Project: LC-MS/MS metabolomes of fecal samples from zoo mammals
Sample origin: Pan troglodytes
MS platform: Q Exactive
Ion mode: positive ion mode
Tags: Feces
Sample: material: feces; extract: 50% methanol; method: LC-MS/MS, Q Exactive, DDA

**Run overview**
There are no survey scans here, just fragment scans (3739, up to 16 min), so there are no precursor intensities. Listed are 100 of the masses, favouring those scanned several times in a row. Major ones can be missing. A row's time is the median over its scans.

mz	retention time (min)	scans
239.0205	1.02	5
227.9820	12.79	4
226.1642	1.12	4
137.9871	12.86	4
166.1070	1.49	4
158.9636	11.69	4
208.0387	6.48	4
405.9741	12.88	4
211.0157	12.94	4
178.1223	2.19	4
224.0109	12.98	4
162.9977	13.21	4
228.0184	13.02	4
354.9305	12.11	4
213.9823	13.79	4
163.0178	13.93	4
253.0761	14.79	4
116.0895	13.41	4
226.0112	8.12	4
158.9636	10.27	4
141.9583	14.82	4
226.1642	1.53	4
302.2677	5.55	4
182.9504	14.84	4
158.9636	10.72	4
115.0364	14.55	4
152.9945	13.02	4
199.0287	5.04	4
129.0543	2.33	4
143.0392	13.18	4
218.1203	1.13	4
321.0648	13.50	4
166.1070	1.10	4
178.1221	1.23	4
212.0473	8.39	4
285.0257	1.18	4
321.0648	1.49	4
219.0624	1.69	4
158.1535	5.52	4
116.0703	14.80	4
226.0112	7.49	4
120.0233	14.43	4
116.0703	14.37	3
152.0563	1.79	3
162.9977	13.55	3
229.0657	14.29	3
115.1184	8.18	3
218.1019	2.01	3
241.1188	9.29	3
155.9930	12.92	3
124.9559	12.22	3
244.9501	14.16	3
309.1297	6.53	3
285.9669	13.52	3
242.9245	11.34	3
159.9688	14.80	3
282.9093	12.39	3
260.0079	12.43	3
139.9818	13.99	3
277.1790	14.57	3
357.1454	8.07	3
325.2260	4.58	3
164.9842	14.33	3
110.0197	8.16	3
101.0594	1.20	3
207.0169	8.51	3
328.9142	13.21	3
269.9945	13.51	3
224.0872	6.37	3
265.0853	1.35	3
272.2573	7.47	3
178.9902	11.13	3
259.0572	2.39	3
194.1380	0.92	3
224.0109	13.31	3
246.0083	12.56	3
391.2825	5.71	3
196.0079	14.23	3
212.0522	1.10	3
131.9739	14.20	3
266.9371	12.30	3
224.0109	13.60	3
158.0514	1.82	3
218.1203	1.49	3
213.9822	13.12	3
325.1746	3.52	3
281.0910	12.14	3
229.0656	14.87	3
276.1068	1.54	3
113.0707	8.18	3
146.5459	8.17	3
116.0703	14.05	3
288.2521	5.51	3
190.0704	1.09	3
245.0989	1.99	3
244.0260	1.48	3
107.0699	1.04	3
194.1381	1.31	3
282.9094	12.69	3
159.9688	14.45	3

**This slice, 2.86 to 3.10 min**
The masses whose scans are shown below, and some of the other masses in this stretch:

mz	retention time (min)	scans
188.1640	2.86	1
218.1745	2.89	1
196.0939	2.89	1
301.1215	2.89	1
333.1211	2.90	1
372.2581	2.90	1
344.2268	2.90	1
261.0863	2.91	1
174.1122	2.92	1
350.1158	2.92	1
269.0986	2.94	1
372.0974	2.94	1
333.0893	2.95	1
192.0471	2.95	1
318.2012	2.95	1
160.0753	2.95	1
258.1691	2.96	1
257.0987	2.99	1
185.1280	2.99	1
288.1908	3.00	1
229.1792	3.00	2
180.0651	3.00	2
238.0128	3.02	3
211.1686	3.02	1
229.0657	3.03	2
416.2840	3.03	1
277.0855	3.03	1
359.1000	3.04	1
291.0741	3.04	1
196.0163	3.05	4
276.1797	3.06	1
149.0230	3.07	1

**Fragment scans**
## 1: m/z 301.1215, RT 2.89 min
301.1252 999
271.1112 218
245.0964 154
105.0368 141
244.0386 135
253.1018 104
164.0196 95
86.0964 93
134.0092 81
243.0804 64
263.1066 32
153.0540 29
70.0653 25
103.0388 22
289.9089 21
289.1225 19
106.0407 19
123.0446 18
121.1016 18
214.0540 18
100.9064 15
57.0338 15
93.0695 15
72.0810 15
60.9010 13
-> Mass differences fit CH2O to 271.1112. Low-mass fragments fit 123.0446 C7H7O2+, 121.1016 C9H13+, 103.0388 C4H7O3+, 93.0695 C7H9+, 86.0964 C5H12N+, 72.0810 C4H10N+, 70.0653 C4H8N+, 57.0338 C3H5O+. Possible markers: 86.0964 (leucine or isoleucine immonium).

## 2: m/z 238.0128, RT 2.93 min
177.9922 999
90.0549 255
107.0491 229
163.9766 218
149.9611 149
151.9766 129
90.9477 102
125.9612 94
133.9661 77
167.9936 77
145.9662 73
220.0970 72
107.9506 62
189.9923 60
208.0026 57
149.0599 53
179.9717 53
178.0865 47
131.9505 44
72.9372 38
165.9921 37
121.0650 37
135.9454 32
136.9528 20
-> Likely inorganic or metal-containing ion. Confidence 0.80.

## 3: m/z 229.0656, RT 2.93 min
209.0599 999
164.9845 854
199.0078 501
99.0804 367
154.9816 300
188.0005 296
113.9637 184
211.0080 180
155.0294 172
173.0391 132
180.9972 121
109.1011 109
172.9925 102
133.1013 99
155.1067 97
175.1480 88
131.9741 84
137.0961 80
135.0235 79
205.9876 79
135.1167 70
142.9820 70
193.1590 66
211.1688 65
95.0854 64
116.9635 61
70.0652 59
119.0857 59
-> Mass differences fit HF to 209.0599. Low-mass fragments fit 137.0961 C9H13O+, 109.1011 C8H13+, 99.0804 C6H11O+, 95.0854 C7H11+, 70.0652 C4H8N+.

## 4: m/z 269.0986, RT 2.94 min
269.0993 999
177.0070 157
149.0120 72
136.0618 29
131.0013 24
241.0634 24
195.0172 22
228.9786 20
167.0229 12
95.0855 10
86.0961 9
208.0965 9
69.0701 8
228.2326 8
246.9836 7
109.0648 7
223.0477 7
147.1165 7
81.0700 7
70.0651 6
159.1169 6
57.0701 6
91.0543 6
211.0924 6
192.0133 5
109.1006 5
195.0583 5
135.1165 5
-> Ion formula probably C11H18NaO6+. Another ion of the same compound would help confirm this.

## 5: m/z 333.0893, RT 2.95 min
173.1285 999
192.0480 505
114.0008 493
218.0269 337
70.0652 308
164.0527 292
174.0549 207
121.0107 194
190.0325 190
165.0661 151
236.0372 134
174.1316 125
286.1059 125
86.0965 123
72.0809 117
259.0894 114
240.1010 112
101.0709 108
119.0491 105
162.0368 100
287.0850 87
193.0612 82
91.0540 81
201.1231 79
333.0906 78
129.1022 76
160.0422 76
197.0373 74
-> Ion formula probably C16H17N2O4S+. Confidence 0.50.
Chance of each structure for C16H18N2O5S [M+H-H2O]+:
CC1(C)SC2C(NC(=O)C(O)c3ccccc3)C(=O)N2C1C(=O)O, p=0.10
other, p=0.90
Annotated peaks:
333.0906 C16H17N2O4S+ precursor
287.0850 C15H15N2O2S+ loss of CH2O2
259.0894 C14H15N2OS+ loss of C2H2O3
240.1010 C15H14NO2+ loss of CH3NO2S
236.0372 C11H10NO3S+ loss of C5H7NO
218.0269 C11H8NO2S+ loss of C5H9NO2
197.0373 C8H9N2O2S+ loss of C8H8O2
193.0612 C9H9N2O3+ loss of C7H8OS
192.0480 C10H10NOS+ loss of C6H7NO3
190.0325 C10H8NOS+ loss of C6H9NO3
174.0549 C10H8NO2+ loss of C6H9NO2S
165.0661 C8H9N2O2+ loss of C8H8O2S
164.0527 C9H10NS+ loss of C7H7NO4
162.0368 C9H8NS+ loss of C7H9NO4
160.0422 C6H10NO2S+ loss of C10H7NO2
121.0107 C7H5S+
119.0491 C8H7O+
114.0008 C4H4NOS+
101.0709 C4H9N2O+
91.0540 C7H7+
72.0809 C4H10N+
70.0652 C4H8N+

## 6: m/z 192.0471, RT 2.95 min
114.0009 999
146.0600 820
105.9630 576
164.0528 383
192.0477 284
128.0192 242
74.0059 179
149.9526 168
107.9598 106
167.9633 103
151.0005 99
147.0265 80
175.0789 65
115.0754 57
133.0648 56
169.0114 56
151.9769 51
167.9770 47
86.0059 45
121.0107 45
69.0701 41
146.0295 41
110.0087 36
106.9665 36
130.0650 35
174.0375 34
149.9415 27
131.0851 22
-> Ion formula probably C10H10NOS+. The call may need more than this one scan. Confidence 0.82.
Annotated peaks:
192.0477 C10H10NOS+ precursor
164.0528 C9H10NS+ loss of CO
147.0265 C9H7S+ loss of CH3NO
146.0600 C9H8NO+ loss of CH2S
133.0648 C9H9O+ loss of CHNS
121.0107 C7H5S+ loss of C3H5NO
114.0009 C4H4NOS+ loss of C6H6
86.0059 C3H4NS+ loss of C7H6O
74.0059 C2H4NS+ loss of C8H6O

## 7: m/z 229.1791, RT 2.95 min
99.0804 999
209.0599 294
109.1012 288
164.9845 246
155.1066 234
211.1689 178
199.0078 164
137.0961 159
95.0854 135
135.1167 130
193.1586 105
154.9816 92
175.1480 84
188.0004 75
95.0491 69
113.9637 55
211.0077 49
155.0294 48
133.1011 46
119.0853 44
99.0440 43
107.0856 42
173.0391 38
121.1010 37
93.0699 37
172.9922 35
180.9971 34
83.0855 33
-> Likely formula C13H24O3 ([M+H]+, ion C13H25O3+). Confidence 0.72.
Annotated peaks:
211.1689 C13H23O2+ loss of H2O
193.1586 C13H21O+ loss of 2 H2O
175.1480 C13H19+ loss of 3 H2O
155.1066 C9H15O2+ loss of C4H10O
135.1167 C10H15+
133.1011 C10H13+
119.0853 C9H11+
109.1012 C8H13+ loss of C5H12O3
107.0856 C8H11+
99.0804 C6H11O+ loss of C7H14O2
99.0440 C5H7O2+ loss of C8H18O
95.0854 C7H11+ loss of C6H14O3
95.0491 C6H7O+

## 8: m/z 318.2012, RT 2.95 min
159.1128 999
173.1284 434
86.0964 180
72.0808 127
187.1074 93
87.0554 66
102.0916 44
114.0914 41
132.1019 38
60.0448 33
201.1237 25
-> Likely formula C14H27N3O5 ([M+H]+, ion C14H28N3O5+). Confidence 0.97. Likely class: Carboxylic acids and derivatives.
Chance of each structure for C14H27N3O5 [M+H]+:
Ser-Val-Leu, CC(C)CC(NC(=O)C(NC(=O)C(N)CO)C(C)C)C(=O)O, p=0.25
Ser-Val-Ile, CCC(C)C(NC(=O)C(NC(=O)C(N)CO)C(C)C)C(=O)O, p=0.12
other, p=0.63
Annotated peaks:
187.1074 C8H15N2O3+ loss of C6H13NO2
173.1284 C8H17N2O2+ loss of C6H11NO3
159.1128 C7H15N2O2+ loss of C7H13NO3
114.0914 C6H12NO+
102.0916 C5H12NO+
87.0554 C3H7N2O+
86.0964 C5H12N+
72.0808 C4H10N+

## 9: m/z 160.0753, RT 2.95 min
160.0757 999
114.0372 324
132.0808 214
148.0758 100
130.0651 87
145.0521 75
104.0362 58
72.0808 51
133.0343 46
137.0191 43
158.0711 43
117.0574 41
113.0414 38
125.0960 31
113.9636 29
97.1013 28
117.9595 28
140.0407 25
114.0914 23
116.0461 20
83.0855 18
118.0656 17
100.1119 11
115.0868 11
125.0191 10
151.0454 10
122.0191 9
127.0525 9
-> Ion formula probably C10H10NO+.

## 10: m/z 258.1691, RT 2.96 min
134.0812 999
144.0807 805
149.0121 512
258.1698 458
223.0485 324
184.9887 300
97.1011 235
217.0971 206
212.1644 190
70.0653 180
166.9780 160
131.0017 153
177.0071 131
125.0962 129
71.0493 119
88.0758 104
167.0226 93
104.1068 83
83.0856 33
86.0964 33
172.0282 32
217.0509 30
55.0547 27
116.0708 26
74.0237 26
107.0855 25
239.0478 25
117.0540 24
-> Likely formula C13H23NO4 ([M+H]+, ion C13H24NO4+). Confidence 0.77. Likely class: Carboxylic acids and derivatives.
Annotated peaks:
258.1698 C13H24NO4+ precursor
212.1644 C12H22NO2+ loss of CH2O2
144.0807 C10H10N+
134.0812 C5H12NO3+ loss of C8H12O
125.0962 C8H13O+ loss of C5H11NO3
104.1068 C5H14NO+ loss of C8H10O3
97.1011 C7H13+ loss of C6H11NO4
88.0758 C4H10NO+ loss of C9H14O3
71.0493 C4H7O+ loss of C9H17NO3
70.0653 C4H8N+ loss of C9H16O4

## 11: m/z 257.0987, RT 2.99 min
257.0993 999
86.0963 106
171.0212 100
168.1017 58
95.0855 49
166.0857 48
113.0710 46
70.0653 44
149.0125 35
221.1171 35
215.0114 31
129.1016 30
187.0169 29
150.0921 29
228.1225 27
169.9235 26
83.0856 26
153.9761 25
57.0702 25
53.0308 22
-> Low-mass fragments fit 95.0855 C7H11+, 83.0856 C6H11+, 57.0702 C4H9+.

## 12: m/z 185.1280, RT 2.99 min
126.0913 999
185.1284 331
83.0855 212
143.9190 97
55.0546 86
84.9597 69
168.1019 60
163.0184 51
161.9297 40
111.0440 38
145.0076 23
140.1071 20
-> Likely formula C9H16N2O2 ([M+H]+, ion C9H17N2O2+). Confidence 0.75.
Annotated peaks:
185.1284 C9H17N2O2+ precursor
168.1019 C9H14NO2+ loss of NH3
126.0913 C7H12NO+ loss of C2H5NO
83.0855 C6H11+ loss of C3H6N2O2
55.0546 C4H7+ loss of C5H10N2O2

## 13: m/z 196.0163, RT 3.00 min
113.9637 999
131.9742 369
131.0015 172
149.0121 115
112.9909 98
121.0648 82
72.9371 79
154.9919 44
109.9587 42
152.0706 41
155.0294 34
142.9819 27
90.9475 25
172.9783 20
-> Likely iron adduct ion: FeC6H10N3O+. Confidence 0.60.

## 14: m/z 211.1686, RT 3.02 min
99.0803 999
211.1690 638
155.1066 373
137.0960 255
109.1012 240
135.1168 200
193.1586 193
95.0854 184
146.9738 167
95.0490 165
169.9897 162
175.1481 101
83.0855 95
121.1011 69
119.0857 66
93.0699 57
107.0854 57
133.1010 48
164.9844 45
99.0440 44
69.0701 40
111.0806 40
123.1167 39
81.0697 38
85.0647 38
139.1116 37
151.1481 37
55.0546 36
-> Elutes with scan 7, and the two masses fit one molecule, C13H24O3, as [M+H]+ there and [M+H-H2O]+ here. That would make the ion C13H23O2+.
Annotated peaks:
211.1690 C13H23O2+ precursor
193.1586 C13H21O+ loss of H2O
175.1481 C13H19+ loss of 2 H2O
155.1066 C9H15O2+ loss of C4H8
137.0960 C9H13O+ loss of C4H10O
135.1168 C10H15+ loss of C3H8O2
133.1010 C10H13+
121.1011 C9H13+ loss of C4H10O2
109.1012 C8H13+ loss of C5H10O2
107.0854 C8H11+ loss of C5H12O2
99.0803 C6H11O+ loss of C7H12O
99.0440 C5H7O2+ loss of C8H16
95.0854 C7H11+ loss of C6H12O2
95.0490 C6H7O+ loss of C7H16O
93.0699 C7H9+ loss of C6H14O2
83.0855 C6H11+ loss of C7H12O2

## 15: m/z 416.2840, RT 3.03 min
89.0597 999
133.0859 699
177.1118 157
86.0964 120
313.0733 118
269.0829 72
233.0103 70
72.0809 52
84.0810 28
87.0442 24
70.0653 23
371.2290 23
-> Likely formula C18H38O9 ([M+NH4]+, ion C18H42NO9+). Confidence 0.80. Likely class: Organooxygen compounds.
Chance of each structure for C18H38O9 [M+NH4]+:
3,6,9,12,15,18,21,24-octaoxahexacosan-1-ol, CCOCCOCCOCCOCCOCCOCCOCCOCCO, p=0.41
other, p=0.59
Annotated peaks:
177.1118 C8H17O4+
133.0859 C6H13O3+
89.0597 C4H9O2+

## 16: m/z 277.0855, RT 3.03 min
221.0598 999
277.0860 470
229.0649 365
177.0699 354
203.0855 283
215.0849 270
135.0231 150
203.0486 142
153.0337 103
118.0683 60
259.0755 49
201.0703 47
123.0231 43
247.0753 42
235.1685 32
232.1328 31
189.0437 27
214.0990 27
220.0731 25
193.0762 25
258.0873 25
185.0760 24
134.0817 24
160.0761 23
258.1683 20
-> Mass differences fit C2H2O3 to 203.0855. Ranked ion formulas (unconfirmed): C18H13O3+ 0.86. Under C18H13O3+: fragment formulas: 259.0755 C18H11O2+, 247.0753 C17H11O2+, 229.0649 C17H9O+, 221.0598 C15H9O2+, 215.0849 C17H11+, 203.0855 C16H11+, 201.0703 C16H9+, 177.0699 C14H9+.

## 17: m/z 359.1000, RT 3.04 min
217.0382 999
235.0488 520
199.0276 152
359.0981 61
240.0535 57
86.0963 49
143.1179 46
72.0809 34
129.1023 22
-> Ranked ion formulas (unconfirmed): C13H19N4O6S+ 0.09.

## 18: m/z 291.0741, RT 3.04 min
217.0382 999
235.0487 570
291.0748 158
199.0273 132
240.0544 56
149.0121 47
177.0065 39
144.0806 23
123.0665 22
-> Likely metal adduct ion. Confidence 0.58.

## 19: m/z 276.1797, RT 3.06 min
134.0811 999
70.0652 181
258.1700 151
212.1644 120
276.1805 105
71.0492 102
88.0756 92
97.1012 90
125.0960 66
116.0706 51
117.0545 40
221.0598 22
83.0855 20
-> Likely formula C13H25NO5 ([M+H]+, ion C13H26NO5+). Confidence 0.99.
Annotated peaks:
276.1805 C13H26NO5+ precursor
258.1700 C13H24NO4+ loss of H2O
212.1644 C12H22NO2+ loss of CH2O2 + H2O
134.0811 C5H12NO3+ loss of C8H14O2
125.0960 C8H13O+ loss of C5H13NO4
117.0545 C5H9O3+ loss of C8H17NO2
116.0706 C5H10NO2+ loss of C8H16O3
97.1012 C7H13+ loss of C6H13NO5
88.0756 C4H10NO+ loss of C9H16O4
71.0492 C4H7O+
70.0652 C4H8N+

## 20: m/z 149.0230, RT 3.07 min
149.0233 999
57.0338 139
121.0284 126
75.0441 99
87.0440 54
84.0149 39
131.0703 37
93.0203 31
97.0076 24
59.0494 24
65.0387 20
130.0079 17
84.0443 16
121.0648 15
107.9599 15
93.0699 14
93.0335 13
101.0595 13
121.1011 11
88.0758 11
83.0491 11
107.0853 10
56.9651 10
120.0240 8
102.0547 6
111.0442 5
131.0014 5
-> Ion formula probably C8H5O3+.

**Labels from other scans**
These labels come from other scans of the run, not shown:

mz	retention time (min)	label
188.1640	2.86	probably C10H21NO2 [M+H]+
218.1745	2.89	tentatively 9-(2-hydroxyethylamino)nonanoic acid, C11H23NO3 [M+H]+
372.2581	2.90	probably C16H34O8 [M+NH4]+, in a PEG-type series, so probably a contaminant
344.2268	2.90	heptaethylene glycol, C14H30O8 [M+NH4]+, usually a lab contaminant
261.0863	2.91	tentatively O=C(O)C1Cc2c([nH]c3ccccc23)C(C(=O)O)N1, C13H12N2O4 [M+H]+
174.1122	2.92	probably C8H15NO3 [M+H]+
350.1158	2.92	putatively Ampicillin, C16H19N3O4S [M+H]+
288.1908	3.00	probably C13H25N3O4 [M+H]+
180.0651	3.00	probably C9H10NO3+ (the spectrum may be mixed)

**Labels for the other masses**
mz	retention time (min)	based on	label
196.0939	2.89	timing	probably [M+Na]+ of the molecule that gives 174.1122 (C8H15NO3)
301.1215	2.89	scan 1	unknown
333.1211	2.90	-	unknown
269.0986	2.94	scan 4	tentatively C11H18NaO6+
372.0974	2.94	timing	probably [M+Na]+ of the molecule that gives 350.1158 (putatively Ampicillin)
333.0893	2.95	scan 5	tentatively C16H17N2O4S+
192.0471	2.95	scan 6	tentatively C10H10NOS+
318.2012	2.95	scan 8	probably C14H27N3O5 [M+H]+
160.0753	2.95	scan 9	tentatively C10H10NO+
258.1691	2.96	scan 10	probably C13H23NO4 [M+H]+
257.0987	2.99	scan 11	unknown
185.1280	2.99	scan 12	probably C9H16N2O2 [M+H]+
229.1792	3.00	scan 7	probably C13H24O3 [M+H]+
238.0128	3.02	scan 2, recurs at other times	probably an inorganic or metal-containing ion (perhaps background, or a peak's tail)
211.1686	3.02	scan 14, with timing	probably [M+H-H2O]+ of the molecule that gives 229.1792 (C13H24O3)
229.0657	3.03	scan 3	unknown
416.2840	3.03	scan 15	probably C18H38O9 [M+NH4]+, in a PEG-type series, so probably a contaminant
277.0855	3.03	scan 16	unknown
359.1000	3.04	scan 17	unknown
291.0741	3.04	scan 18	probably a metal adduct ion
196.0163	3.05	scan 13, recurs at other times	probably an iron adduct ion (perhaps background, or a peak's tail)
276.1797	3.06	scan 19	probably C13H25NO5 [M+H]+
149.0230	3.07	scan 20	tentatively C8H5O3+

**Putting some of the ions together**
- At 2.92 min, 2 masses probably come from one molecule, C8H15NO3: 174.1122 [M+H]+ and 196.0939 [M+Na]+.
- At 2.92 min, 2 masses probably come from one molecule, putatively Ampicillin (C16H19N3O4S): 350.1158 [M+H]+ and 372.0974 [M+Na]+.
- At 3.00 min, 2 masses probably come from one molecule, C13H24O3: 229.1792 [M+H]+ and 211.1686 [M+H-H2O]+.